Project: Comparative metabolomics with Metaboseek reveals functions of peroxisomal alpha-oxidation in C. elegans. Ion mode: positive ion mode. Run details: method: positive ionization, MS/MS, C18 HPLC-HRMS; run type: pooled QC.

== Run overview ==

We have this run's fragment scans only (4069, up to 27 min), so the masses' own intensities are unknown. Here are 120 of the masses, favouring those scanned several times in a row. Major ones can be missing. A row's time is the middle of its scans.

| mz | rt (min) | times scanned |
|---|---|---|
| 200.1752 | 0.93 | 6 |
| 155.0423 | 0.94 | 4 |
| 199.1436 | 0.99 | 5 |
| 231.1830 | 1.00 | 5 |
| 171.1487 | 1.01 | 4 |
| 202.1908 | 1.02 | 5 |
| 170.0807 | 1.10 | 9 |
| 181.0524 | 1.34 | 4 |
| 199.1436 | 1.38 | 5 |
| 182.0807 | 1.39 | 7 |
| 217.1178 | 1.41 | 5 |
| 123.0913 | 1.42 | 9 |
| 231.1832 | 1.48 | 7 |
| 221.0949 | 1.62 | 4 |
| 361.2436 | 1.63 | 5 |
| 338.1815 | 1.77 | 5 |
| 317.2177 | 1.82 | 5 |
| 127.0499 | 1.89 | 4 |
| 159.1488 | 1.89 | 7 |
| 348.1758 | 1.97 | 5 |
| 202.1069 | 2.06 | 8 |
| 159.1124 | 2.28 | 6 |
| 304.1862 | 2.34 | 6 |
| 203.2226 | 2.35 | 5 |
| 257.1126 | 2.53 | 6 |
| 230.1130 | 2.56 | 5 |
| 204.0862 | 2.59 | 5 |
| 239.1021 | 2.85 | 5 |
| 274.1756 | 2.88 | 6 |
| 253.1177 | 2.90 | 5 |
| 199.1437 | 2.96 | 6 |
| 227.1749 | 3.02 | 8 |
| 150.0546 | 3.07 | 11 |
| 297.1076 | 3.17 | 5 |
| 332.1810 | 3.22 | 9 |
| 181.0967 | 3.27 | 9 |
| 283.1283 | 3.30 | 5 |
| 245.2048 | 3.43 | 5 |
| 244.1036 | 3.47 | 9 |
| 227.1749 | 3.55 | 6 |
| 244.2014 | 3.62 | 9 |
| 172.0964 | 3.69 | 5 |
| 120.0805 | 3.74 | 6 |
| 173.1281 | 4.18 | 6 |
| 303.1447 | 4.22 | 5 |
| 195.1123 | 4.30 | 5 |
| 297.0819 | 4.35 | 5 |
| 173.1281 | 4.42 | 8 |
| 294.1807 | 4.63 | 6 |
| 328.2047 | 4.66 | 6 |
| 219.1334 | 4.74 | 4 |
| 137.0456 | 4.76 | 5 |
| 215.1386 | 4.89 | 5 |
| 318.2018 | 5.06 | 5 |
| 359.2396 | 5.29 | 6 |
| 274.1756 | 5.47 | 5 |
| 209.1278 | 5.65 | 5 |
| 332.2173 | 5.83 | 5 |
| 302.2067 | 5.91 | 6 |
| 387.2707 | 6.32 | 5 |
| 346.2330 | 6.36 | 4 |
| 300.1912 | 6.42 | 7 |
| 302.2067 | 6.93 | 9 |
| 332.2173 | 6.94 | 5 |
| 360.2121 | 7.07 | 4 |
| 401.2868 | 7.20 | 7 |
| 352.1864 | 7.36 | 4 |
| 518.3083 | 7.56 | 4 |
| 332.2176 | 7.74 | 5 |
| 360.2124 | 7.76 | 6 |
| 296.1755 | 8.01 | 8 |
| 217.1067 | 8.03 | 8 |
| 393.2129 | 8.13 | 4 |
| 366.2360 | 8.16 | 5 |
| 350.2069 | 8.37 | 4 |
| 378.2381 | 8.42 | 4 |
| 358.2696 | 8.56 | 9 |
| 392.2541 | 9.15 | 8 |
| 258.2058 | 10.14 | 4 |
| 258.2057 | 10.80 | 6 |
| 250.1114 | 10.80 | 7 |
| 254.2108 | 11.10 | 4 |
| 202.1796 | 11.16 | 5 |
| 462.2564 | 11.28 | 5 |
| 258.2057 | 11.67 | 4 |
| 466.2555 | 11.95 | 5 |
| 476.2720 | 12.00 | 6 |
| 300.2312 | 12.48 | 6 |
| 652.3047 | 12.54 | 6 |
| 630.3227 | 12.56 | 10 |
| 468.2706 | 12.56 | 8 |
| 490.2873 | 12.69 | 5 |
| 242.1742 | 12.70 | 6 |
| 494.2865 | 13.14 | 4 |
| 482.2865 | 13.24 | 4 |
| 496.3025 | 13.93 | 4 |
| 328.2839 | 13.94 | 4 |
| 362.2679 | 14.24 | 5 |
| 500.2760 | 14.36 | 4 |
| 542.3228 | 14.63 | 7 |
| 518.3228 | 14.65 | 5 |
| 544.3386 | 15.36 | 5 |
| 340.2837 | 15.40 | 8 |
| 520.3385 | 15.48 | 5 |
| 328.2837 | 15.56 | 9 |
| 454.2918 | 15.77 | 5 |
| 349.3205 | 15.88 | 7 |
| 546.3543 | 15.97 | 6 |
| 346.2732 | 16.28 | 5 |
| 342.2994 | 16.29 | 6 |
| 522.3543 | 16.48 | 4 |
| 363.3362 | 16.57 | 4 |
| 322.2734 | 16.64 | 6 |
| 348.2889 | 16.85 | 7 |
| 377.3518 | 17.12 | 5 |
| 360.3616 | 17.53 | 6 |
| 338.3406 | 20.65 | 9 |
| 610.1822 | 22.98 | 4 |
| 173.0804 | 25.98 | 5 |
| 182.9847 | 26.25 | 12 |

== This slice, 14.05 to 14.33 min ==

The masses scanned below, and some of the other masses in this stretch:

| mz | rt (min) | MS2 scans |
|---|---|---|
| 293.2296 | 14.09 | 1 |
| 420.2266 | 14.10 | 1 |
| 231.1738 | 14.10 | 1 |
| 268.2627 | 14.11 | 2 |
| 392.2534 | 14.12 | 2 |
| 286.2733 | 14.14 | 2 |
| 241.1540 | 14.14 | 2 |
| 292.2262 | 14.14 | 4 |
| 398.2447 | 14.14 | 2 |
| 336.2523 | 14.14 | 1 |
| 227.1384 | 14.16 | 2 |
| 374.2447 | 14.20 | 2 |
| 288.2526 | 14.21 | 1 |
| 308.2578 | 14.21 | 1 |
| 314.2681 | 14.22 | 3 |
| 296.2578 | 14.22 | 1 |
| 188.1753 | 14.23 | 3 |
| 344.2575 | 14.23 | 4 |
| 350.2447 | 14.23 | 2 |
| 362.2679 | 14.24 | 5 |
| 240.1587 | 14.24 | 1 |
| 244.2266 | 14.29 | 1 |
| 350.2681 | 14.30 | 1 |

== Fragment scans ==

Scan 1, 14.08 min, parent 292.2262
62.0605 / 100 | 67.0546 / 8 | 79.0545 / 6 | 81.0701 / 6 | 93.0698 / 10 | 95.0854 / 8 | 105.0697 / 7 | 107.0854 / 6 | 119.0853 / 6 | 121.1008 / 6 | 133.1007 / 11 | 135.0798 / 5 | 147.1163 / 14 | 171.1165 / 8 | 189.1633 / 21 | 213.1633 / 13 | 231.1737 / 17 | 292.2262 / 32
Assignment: Level 3: NAE 16:4 | C18H29NO2 | [M+H]+. Double-bond position and branching are not determined.
Peak assignments:
- 292.2262 = precursor
- 231.1737 = C16H23O+ (C2H7NO lost)
- 213.1633 = C16H21+
- 189.1633 = C14H21+
- 147.1163 = C11H15+
- 135.0798 = C9H11O+
- 133.1007 = C10H13+
- 121.1008 = C9H13+
- 119.0853 = C9H11+
- 107.0854 = C8H11+
- 105.0697 = C8H9+
- 95.0854 = C7H11+
- 93.0698 = C7H9+
- 81.0701 = C6H9+
- 79.0545 = C6H7+
- 67.0546 = C5H7+
- 62.0605 = C2H8NO+

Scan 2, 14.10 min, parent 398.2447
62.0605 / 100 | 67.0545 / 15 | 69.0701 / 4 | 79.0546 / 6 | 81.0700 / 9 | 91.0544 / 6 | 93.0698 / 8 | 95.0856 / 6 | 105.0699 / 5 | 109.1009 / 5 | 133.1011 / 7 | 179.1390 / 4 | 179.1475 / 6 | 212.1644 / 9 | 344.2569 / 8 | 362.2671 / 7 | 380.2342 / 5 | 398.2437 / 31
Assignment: By mass alone: 133.1011 C10H13+, 109.1009 C8H13+, 95.0856 C7H11+, 93.0698 C7H9+, 91.0544 C7H7+, 81.0700 C6H9+, 79.0546 C6H7+, 67.0545 C5H7+.

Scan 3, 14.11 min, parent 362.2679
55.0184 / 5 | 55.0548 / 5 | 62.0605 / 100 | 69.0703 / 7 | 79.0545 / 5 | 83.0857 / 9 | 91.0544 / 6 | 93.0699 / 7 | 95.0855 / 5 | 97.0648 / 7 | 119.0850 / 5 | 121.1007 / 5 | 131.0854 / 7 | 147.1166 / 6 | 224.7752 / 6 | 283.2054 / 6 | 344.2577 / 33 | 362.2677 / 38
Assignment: Composition C22H36NO3+; not identified further.
Peak assignments:
- 362.2677 = precursor
- 344.2577 = C22H34NO2+ (H2O lost)
- 283.2054 = C20H27O+
- 147.1166 = C11H15+
- 131.0854 = C10H11+
- 121.1007 = C9H13+
- 119.0850 = C9H11+
- 97.0648 = C6H9O+
- 95.0855 = C7H11+
- 93.0699 = C7H9+
- 91.0544 = C7H7+
- 83.0857 = C6H11+
- 79.0545 = C6H7+
- 69.0703 = C5H9+
- 62.0605 = C2H8NO+
- 55.0548 = C4H7+
- 55.0184 = C3H3O+

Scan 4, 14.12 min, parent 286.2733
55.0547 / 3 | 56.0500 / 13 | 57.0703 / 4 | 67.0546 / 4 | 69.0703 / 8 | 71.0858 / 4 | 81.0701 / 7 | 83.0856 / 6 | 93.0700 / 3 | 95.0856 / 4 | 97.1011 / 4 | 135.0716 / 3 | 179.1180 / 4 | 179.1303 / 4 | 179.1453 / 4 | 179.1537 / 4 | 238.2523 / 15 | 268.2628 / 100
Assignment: C17H36NO2+; most likely C17H35NO2 as [M+H]+. No structure assigned. Class: Organooxygen compounds.
Peak assignments:
- 268.2628 = C17H34NO+ (H2O lost)
- 238.2523 = C16H32N+ (CH4O2 lost)
- 97.1011 = C7H13+
- 83.0856 = C6H11+
- 81.0701 = C6H9+
- 69.0703 = C5H9+
- 57.0703 = C4H9+
- 56.0500 = C3H6N+

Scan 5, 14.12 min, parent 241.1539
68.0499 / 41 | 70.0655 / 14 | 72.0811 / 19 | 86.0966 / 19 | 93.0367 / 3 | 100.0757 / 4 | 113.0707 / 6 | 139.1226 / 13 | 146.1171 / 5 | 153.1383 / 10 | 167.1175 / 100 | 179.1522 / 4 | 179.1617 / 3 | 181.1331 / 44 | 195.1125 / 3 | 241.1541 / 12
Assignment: C12H21N2O3+; most likely C12H20N2O3 as [M+H]+. No structure assigned. Class: Carboxylic acids and derivatives.
Peak assignments:
- 241.1541 = precursor
- 181.1331 = C10H17N2O+ (C2H4O2 lost)
- 167.1175 = C9H15N2O+ (C3H6O2 lost)
- 153.1383 = C9H17N2+ (C3H4O3 lost)
- 146.1171 = C7H16NO2+ (C5H5NO lost)
- 139.1226 = C8H15N2+
- 113.0707 = C5H9N2O+
- 86.0966 = C5H12N+
- 72.0811 = C4H10N+
- 70.0655 = C4H8N+
- 68.0499 = C4H6N+

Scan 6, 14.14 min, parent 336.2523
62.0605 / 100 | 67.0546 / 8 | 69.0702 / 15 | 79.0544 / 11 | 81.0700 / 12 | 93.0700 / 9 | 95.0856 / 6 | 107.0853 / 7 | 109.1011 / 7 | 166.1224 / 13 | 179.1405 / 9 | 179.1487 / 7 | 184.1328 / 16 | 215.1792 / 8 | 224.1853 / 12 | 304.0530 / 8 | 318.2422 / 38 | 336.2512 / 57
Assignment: Tentatively the lipid NAE 18:4;O (C20H33NO3, [M+H]+).
Peak assignments:
- 336.2512 = precursor
- 318.2422 = C20H32NO2+ (H2O lost)
- 215.1792 = C16H23+
- 184.1328 = C10H18NO2+
- 166.1224 = C10H16NO+
- 109.1011 = C8H13+
- 107.0853 = C8H11+
- 95.0856 = C7H11+
- 93.0700 = C7H9+
- 81.0700 = C6H9+
- 79.0544 = C6H7+
- 69.0702 = C5H9+
- 67.0546 = C5H7+
- 62.0605 = C2H8NO+

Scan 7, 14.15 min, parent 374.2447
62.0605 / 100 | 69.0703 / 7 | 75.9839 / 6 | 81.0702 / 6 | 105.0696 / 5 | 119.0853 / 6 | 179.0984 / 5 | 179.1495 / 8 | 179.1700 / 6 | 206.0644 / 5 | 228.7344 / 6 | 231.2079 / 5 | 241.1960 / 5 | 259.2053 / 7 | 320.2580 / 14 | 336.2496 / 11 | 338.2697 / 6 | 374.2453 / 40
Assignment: By mass alone: 119.0853 C9H11+, 81.0702 C6H9+.

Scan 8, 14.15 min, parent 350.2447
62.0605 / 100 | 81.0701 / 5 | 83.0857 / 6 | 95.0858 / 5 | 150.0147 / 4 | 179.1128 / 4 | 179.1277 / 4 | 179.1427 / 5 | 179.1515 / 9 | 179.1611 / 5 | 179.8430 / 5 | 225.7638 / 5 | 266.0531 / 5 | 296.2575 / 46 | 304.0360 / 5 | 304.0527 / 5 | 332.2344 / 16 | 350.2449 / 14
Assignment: Mass differences fit H2O to 332.2344. By mass alone: 83.0857 C6H11+, 81.0701 C6H9+.

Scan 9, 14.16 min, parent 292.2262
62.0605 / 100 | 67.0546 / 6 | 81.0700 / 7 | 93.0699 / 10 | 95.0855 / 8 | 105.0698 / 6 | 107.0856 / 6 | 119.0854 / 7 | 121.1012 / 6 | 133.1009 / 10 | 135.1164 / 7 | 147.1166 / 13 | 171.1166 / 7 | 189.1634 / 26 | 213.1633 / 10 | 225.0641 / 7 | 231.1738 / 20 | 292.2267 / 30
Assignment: [M+H]+ of NAE 16:4, C18H29NO2 (rule-based lipid annotation).
Peak assignments:
- 292.2267 = precursor
- 231.1738 = C16H23O+ (C2H7NO lost)
- 213.1633 = C16H21+
- 189.1634 = C14H21+
- 147.1166 = C11H15+
- 135.1164 = C10H15+
- 133.1009 = C10H13+
- 121.1012 = C9H13+
- 119.0854 = C9H11+
- 107.0856 = C8H11+
- 105.0698 = C8H9+
- 95.0855 = C7H11+
- 93.0699 = C7H9+
- 81.0700 = C6H9+
- 67.0546 = C5H7+
- 62.0605 = C2H8NO+

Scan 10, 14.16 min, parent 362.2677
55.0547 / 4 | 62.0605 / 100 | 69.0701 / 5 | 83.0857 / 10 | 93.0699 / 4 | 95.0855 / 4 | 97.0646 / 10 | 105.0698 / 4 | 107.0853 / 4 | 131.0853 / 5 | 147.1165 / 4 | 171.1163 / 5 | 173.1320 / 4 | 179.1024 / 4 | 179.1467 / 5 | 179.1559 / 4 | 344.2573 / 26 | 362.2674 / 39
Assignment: Composition C22H36NO3+; not identified further.
Peak assignments:
- 362.2674 = precursor
- 344.2573 = C22H34NO2+ (H2O lost)
- 173.1320 = C13H17+
- 171.1163 = C13H15+
- 147.1165 = C11H15+
- 131.0853 = C10H11+
- 107.0853 = C8H11+
- 97.0646 = C6H9O+
- 95.0855 = C7H11+
- 83.0857 = C6H11+
- 69.0701 = C5H9+
- 62.0605 = C2H8NO+
- 55.0547 = C4H7+

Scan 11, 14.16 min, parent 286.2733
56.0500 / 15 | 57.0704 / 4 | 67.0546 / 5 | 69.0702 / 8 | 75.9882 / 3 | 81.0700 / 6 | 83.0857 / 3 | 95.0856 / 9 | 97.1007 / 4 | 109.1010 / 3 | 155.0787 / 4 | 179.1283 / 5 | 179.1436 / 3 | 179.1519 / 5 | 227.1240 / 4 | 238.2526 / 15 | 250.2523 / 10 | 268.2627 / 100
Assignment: C17H36NO2+; most likely C17H35NO2 as [M+H]+. No structure assigned. Class: Organooxygen compounds.
Peak assignments:
- 268.2627 = C17H34NO+ (H2O lost)
- 250.2523 = C17H32N+ (2 H2O lost)
- 238.2526 = C16H32N+ (CH4O2 lost)
- 95.0856 = C7H11+
- 81.0700 = C6H9+
- 69.0702 = C5H9+
- 67.0546 = C5H7+
- 57.0704 = C4H9+
- 56.0500 = C3H6N+

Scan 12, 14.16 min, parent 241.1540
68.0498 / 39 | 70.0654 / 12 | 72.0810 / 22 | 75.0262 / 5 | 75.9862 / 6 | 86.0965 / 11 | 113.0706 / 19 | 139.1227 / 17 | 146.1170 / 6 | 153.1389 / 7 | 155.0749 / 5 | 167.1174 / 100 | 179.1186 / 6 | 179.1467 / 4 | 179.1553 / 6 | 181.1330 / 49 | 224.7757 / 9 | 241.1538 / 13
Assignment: C12H21N2O3+; most likely C12H20N2O3 as [M+H]+. No structure assigned.
Peak assignments:
- 241.1538 = precursor
- 181.1330 = C10H17N2O+ (C2H4O2 lost)
- 167.1174 = C9H15N2O+ (C3H6O2 lost)
- 153.1389 = C9H17N2+ (C3H4O3 lost)
- 146.1170 = C7H16NO2+ (C5H5NO lost)
- 139.1227 = C8H15N2+
- 113.0706 = C5H9N2O+
- 86.0965 = C5H12N+
- 72.0810 = C4H10N+
- 70.0654 = C4H8N+
- 68.0498 = C4H6N+

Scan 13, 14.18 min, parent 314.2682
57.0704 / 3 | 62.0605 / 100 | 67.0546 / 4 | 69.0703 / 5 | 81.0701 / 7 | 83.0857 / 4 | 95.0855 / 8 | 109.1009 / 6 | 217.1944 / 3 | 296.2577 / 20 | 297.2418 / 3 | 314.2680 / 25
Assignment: C18H36NO3+; most likely C18H35NO3 as [M+H]+. No structure assigned. Class: Organonitrogen compounds.
Peak assignments:
- 314.2680 = precursor
- 296.2577 = C18H34NO2+ (H2O lost)
- 109.1009 = C8H13+
- 95.0855 = C7H11+
- 81.0701 = C6H9+
- 69.0703 = C5H9+
- 62.0605 = C2H8NO+

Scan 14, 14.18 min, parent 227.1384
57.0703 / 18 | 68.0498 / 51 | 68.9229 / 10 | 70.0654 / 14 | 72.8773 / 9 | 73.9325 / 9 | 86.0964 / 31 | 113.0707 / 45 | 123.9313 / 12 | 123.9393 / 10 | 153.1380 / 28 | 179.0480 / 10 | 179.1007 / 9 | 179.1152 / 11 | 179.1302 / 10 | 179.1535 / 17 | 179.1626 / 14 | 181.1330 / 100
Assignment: C11H19N2O3+; most likely C11H18N2O3 as [M+H]+. No structure assigned. Class: Carboxylic acids and derivatives.
Peak assignments:
- 181.1330 = C10H17N2O+ (CH2O2 lost)
- 153.1380 = C9H17N2+ (C2H2O3 lost)
- 113.0707 = C5H9N2O+
- 86.0964 = C5H12N+
- 70.0654 = C4H8N+
- 68.0498 = C4H6N+
- 57.0703 = C4H9+

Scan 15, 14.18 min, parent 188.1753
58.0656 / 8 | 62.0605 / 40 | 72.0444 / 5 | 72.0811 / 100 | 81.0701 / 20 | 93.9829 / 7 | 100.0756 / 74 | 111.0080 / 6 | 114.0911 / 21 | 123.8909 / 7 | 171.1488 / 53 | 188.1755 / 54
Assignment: C9H22N3O+; most likely C9H21N3O as [M+H]+. No structure assigned.
Chance of each structure for C9H21N3O [M+H]+:
- N1-Acetylspermidine, CC(=O)NCCCNCCCCN: 0.11
- 5-amino-N-(4-aminobutyl)pentanamide, NCCCCNC(=O)CCCCN: 0.11
- none of these: 0.78
Peak assignments:
- 188.1755 = precursor
- 171.1488 = C9H19N2O+ (NH3 lost)
- 114.0911 = C6H12NO+ (C3H10N2 lost)
- 100.0756 = C5H10NO+ (C4H12N2 lost)
- 81.0701 = C6H9+
- 72.0811 = C4H10N+
- 72.0444 = C3H6NO+
- 62.0605 = C2H8NO+
- 58.0656 = C3H8N+

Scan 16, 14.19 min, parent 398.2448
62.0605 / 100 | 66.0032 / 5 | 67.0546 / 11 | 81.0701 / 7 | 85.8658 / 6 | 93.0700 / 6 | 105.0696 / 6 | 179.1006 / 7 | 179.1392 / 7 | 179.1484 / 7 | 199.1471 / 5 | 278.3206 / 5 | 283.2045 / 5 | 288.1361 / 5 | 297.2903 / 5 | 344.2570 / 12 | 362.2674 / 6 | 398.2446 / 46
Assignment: By mass alone: 105.0696 C8H9+, 93.0700 C7H9+, 81.0701 C6H9+.

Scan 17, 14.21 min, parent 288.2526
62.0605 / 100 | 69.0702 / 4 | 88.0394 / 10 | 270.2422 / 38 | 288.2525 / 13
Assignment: C16H34NO3+; most likely C16H33NO3 as [M+H]+. No structure assigned. Class: Organonitrogen compounds.
Chance of each structure for C16H33NO3 [M+H]+:
- 3-hydroxy-N-(2-hydroxyethyl)tetradecanamide, CCCCCCCCCCCC(O)CC(=O)NCCO (in silico): 0.17
- none of these: 0.83
Peak assignments:
- 288.2525 = precursor
- 270.2422 = C16H32NO2+ (H2O lost)
- 88.0394 = C3H6NO2+
- 62.0605 = C2H8NO+

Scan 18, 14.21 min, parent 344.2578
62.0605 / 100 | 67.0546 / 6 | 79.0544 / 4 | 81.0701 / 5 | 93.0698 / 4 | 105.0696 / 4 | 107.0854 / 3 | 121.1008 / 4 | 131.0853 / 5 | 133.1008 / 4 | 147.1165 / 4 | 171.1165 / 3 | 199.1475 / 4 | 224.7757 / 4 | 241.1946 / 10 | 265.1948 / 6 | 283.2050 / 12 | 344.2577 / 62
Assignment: Lipid: NAE 20:6 (C22H33NO2, [M+H]+).
Peak assignments:
- 344.2577 = precursor
- 283.2050 = C20H27O+ (C2H7NO lost)
- 265.1948 = C20H25+
- 241.1946 = C18H25+
- 199.1475 = C15H19+
- 131.0853 = C10H11+
- 121.1008 = C9H13+
- 105.0696 = C8H9+
- 81.0701 = C6H9+
- 67.0546 = C5H7+
- 62.0605 = C2H8NO+

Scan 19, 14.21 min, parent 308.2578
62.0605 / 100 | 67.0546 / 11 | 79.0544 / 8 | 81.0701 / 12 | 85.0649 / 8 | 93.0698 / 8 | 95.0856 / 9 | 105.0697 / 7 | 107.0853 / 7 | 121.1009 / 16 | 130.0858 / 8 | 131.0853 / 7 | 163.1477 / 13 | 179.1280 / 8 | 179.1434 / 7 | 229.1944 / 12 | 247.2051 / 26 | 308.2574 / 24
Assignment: NAE 17:3, C19H33NO2, [M+H]+; N-acylethanolamine by its class-specific fragments.
Peak assignments:
- 308.2574 = precursor
- 247.2051 = C17H27O+ (C2H7NO lost)
- 229.1944 = C17H25+
- 179.1434 = C12H19O+
- 163.1477 = C12H19+
- 131.0853 = C10H11+
- 130.0858 = C6H12NO2+
- 121.1009 = C9H13+
- 107.0853 = C8H11+
- 105.0697 = C8H9+
- 95.0856 = C7H11+
- 93.0698 = C7H9+
- 85.0649 = C5H9O+
- 81.0701 = C6H9+
- 79.0544 = C6H7+
- 67.0546 = C5H7+
- 62.0605 = C2H8NO+

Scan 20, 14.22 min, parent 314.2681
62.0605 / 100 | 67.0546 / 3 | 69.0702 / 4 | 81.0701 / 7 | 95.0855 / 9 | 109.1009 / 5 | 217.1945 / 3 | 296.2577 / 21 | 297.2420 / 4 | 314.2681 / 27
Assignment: C18H36NO3+; most likely C18H35NO3 as [M+H]+. No structure assigned.
Peak assignments:
- 314.2681 = precursor
- 296.2577 = C18H34NO2+ (H2O lost)
- 109.1009 = C8H13+
- 95.0855 = C7H11+
- 81.0701 = C6H9+
- 62.0605 = C2H8NO+

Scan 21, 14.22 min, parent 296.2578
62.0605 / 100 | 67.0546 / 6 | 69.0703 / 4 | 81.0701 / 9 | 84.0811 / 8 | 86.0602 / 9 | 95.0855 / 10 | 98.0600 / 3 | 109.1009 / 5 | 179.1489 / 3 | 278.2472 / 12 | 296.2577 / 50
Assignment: Level 3: NAE 16:2 | C18H33NO2 | [M+H]+. The chain is known only by its carbons and double bonds.
Peak assignments:
- 296.2577 = precursor
- 278.2472 = C18H32NO+ (H2O lost)
- 109.1009 = C8H13+
- 95.0855 = C7H11+
- 86.0602 = C4H8NO+
- 84.0811 = C5H10N+
- 81.0701 = C6H9+
- 67.0546 = C5H7+
- 62.0605 = C2H8NO+

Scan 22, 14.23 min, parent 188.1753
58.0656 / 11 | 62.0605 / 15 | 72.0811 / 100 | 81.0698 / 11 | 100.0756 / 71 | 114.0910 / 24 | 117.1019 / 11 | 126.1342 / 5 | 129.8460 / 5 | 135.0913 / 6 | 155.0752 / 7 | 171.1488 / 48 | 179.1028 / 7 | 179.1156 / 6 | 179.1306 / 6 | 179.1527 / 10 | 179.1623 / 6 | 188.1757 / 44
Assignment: Tentatively N1-Acetylspermidine, CC(=O)NCCCNCCCCN (C9H21N3O, [M+H]+). Class: Carboximidic acids and derivatives.
Chance of each structure for C9H21N3O [M+H]+:
- N1-Acetylspermidine, CC(=O)NCCCNCCCCN: 0.51
- none of these: 0.49
Peak assignments:
- 188.1757 = precursor
- 171.1488 = C9H19N2O+ (NH3 lost)
- 117.1019 = C5H13N2O+ (C4H9N lost)
- 114.0910 = C6H12NO+ (C3H10N2 lost)
- 100.0756 = C5H10NO+ (C4H12N2 lost)
- 81.0698 = C6H9+
- 72.0811 = C4H10N+
- 62.0605 = C2H8NO+
- 58.0656 = C3H8N+

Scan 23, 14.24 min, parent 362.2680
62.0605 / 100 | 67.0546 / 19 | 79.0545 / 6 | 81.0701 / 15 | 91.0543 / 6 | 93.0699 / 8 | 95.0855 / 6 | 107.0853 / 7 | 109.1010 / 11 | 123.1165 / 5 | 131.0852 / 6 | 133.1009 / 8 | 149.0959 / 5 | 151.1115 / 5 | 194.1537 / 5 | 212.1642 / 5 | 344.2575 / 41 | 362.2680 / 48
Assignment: Composition C22H36NO3+; not identified further.
Peak assignments:
- 362.2680 = precursor
- 344.2575 = C22H34NO2+ (H2O lost)
- 212.1642 = C12H22NO2+
- 194.1537 = C12H20NO+
- 151.1115 = C10H15O+
- 149.0959 = C10H13O+
- 133.1009 = C10H13+
- 131.0852 = C10H11+
- 123.1165 = C9H15+
- 109.1010 = C8H13+
- 107.0853 = C8H11+
- 95.0855 = C7H11+
- 93.0699 = C7H9+
- 91.0543 = C7H7+
- 81.0701 = C6H9+
- 79.0545 = C6H7+
- 67.0546 = C5H7+
- 62.0605 = C2H8NO+

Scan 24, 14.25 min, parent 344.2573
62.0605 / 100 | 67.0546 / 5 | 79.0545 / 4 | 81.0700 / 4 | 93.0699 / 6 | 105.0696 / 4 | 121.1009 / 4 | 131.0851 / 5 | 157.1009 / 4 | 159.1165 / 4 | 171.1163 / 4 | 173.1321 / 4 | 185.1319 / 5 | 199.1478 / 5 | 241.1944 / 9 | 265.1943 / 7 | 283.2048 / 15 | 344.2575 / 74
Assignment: Lipid: NAE 20:6 (C22H33NO2, [M+H]+).
Peak assignments:
- 344.2575 = precursor
- 283.2048 = C20H27O+ (C2H7NO lost)
- 265.1943 = C20H25+
- 241.1944 = C18H25+
- 199.1478 = C15H19+
- 185.1319 = C14H17+
- 171.1163 = C13H15+
- 157.1009 = C12H13+
- 131.0851 = C10H11+
- 105.0696 = C8H9+
- 93.0699 = C7H9+
- 81.0700 = C6H9+
- 67.0546 = C5H7+
- 62.0605 = C2H8NO+

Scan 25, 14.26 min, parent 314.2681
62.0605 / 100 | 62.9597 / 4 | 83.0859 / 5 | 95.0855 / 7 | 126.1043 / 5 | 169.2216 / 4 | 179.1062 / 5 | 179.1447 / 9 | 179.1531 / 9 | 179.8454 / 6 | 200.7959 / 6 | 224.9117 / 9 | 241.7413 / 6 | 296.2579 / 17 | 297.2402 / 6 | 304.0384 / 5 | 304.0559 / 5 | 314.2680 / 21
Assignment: C18H36NO3+; most likely C18H35NO3 as [M+H]+. No structure assigned. Class: Organonitrogen compounds. A better scan would help confirm this.
Peak assignments:
- 314.2680 = precursor
- 296.2579 = C18H34NO2+ (H2O lost)
- 95.0855 = C7H11+
- 83.0859 = C6H11+
- 62.0605 = C2H8NO+

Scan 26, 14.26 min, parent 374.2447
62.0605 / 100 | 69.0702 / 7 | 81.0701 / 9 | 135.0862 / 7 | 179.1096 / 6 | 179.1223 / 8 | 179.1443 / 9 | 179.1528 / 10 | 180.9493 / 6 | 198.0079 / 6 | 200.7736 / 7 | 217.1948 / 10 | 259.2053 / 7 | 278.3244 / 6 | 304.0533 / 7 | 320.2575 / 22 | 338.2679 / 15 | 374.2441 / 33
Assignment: Mass differences fit HCl to 338.2679. By mass alone: 81.0701 C6H9+.

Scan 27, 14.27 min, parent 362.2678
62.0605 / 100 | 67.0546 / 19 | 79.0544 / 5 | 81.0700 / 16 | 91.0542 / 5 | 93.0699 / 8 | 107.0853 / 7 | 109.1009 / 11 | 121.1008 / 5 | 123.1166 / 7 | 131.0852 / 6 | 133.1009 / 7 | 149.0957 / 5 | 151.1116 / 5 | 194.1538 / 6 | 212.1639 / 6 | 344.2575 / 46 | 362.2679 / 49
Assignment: Composition C22H36NO3+; not identified further.
Peak assignments:
- 362.2679 = precursor
- 344.2575 = C22H34NO2+ (H2O lost)
- 212.1639 = C12H22NO2+
- 194.1538 = C12H20NO+
- 151.1116 = C10H15O+
- 149.0957 = C10H13O+
- 133.1009 = C10H13+
- 131.0852 = C10H11+
- 123.1166 = C9H15+
- 121.1008 = C9H13+
- 109.1009 = C8H13+
- 107.0853 = C8H11+
- 93.0699 = C7H9+
- 91.0542 = C7H7+
- 81.0700 = C6H9+
- 79.0544 = C6H7+
- 67.0546 = C5H7+
- 62.0605 = C2H8NO+

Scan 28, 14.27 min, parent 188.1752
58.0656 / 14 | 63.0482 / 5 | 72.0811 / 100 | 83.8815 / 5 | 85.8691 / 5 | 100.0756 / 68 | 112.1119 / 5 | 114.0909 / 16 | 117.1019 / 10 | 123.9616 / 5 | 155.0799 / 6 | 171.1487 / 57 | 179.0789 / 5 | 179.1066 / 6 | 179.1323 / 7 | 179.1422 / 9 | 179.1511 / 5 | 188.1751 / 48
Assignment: Tentatively N1-Acetylspermidine, CC(=O)NCCCNCCCCN (C9H21N3O, [M+H]+). Class: Carboximidic acids and derivatives.
Chance of each structure for C9H21N3O [M+H]+:
- N1-Acetylspermidine, CC(=O)NCCCNCCCCN: 0.51
- none of these: 0.49
Peak assignments:
- 188.1751 = precursor
- 171.1487 = C9H19N2O+ (NH3 lost)
- 117.1019 = C5H13N2O+ (C4H9N lost)
- 114.0909 = C6H12NO+ (C3H10N2 lost)
- 112.1119 = C7H14N+ (C2H8N2O lost)
- 100.0756 = C5H10NO+ (C4H12N2 lost)
- 72.0811 = C4H10N+
- 58.0656 = C3H8N+

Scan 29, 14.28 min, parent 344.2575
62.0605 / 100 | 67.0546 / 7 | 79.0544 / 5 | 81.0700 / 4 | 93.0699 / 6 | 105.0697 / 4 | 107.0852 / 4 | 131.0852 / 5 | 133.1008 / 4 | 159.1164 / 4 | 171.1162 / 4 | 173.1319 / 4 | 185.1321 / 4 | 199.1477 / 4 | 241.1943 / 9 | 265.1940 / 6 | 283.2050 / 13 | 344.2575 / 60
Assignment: NAE 20:6, C22H33NO2, [M+H]+; N-acylethanolamine by its class-specific fragments.
Peak assignments:
- 344.2575 = precursor
- 283.2050 = C20H27O+ (C2H7NO lost)
- 265.1940 = C20H25+
- 241.1943 = C18H25+
- 199.1477 = C15H19+
- 185.1321 = C14H17+
- 173.1319 = C13H17+
- 171.1162 = C13H15+
- 159.1164 = C12H15+
- 133.1008 = C10H13+
- 131.0852 = C10H11+
- 105.0697 = C8H9+
- 93.0699 = C7H9+
- 81.0700 = C6H9+
- 79.0544 = C6H7+
- 67.0546 = C5H7+
- 62.0605 = C2H8NO+

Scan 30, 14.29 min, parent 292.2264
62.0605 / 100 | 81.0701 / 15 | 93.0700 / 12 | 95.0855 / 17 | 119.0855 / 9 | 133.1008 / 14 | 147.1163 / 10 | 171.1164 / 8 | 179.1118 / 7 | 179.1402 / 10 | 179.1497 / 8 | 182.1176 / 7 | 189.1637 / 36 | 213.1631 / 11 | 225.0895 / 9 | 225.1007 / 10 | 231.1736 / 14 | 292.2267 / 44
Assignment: Lipid: NAE 16:4 (C18H29NO2, [M+H]+).
Peak assignments:
- 292.2267 = precursor
- 231.1736 = C16H23O+ (C2H7NO lost)
- 213.1631 = C16H21+
- 189.1637 = C14H21+
- 182.1176 = C10H16NO2+
- 147.1163 = C11H15+
- 133.1008 = C10H13+
- 119.0855 = C9H11+
- 95.0855 = C7H11+
- 93.0700 = C7H9+
- 81.0701 = C6H9+
- 62.0605 = C2H8NO+

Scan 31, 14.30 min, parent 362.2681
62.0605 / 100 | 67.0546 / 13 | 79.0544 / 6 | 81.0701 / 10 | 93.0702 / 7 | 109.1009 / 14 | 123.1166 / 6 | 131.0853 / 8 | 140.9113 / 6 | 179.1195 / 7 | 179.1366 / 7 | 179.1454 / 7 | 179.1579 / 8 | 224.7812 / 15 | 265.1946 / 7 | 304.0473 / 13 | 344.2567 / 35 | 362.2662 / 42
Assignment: C22H36NO3+; most likely C22H35NO3 as [M+H]+. No structure assigned.
Peak assignments:
- 362.2662 = precursor
- 344.2567 = C22H34NO2+ (H2O lost)
- 265.1946 = C20H25+
- 131.0853 = C10H11+
- 123.1166 = C9H15+
- 109.1009 = C8H13+
- 93.0702 = C7H9+
- 81.0701 = C6H9+
- 79.0544 = C6H7+
- 67.0546 = C5H7+
- 62.0605 = C2H8NO+

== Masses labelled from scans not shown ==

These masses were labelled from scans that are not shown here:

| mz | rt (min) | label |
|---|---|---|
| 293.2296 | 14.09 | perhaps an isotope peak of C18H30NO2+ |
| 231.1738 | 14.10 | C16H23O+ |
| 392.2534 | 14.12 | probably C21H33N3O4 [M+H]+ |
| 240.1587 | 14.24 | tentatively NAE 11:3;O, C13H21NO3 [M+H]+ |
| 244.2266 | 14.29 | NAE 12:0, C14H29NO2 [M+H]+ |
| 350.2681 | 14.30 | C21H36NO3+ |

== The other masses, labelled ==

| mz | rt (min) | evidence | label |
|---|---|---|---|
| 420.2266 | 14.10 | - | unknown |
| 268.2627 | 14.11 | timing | probably [M+H-H2O]+ of the molecule that gives 286.2733 (C17H35NO2) |
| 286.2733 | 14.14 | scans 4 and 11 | probably C17H35NO2 [M+H]+ |
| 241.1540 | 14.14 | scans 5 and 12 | probably C12H20N2O3 [M+H]+ |
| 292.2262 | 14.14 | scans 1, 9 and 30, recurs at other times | NAE 16:4, C18H29NO2 [M+H]+ (perhaps background, or a peak's tail) |
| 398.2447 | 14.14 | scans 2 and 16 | unknown |
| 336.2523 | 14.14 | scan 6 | tentatively NAE 18:4;O, C20H33NO3 [M+H]+ |
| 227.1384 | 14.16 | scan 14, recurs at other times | probably C11H18N2O3 [M+H]+ (perhaps background, or a peak's tail) |
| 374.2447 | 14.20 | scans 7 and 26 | unknown |
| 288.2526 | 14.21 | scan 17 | probably C16H33NO3 [M+H]+ |
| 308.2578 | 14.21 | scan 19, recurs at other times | NAE 17:3, C19H33NO2 [M+H]+ (perhaps background, or a peak's tail) |
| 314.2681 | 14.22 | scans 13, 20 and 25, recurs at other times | probably C18H35NO3 [M+H]+ (perhaps background, or a peak's tail) |
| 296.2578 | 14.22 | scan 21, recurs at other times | NAE 16:2, C18H33NO2 [M+H]+ (perhaps background, or a peak's tail) |
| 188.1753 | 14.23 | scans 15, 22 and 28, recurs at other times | tentatively N1-Acetylspermidine, C9H21N3O [M+H]+ (perhaps background, or a peak's tail) |
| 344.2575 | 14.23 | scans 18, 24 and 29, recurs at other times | NAE 20:6, C22H33NO2 [M+H]+ (perhaps background, or a peak's tail) |
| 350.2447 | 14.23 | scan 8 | unknown |
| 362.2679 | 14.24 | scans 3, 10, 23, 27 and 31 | probably C22H35NO3 [M+H]+ |

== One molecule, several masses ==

- At 14.14 min, 2 masses probably come from one molecule, C17H35NO2: 286.2733 [M+H]+ and 268.2627 [M+H-H2O]+.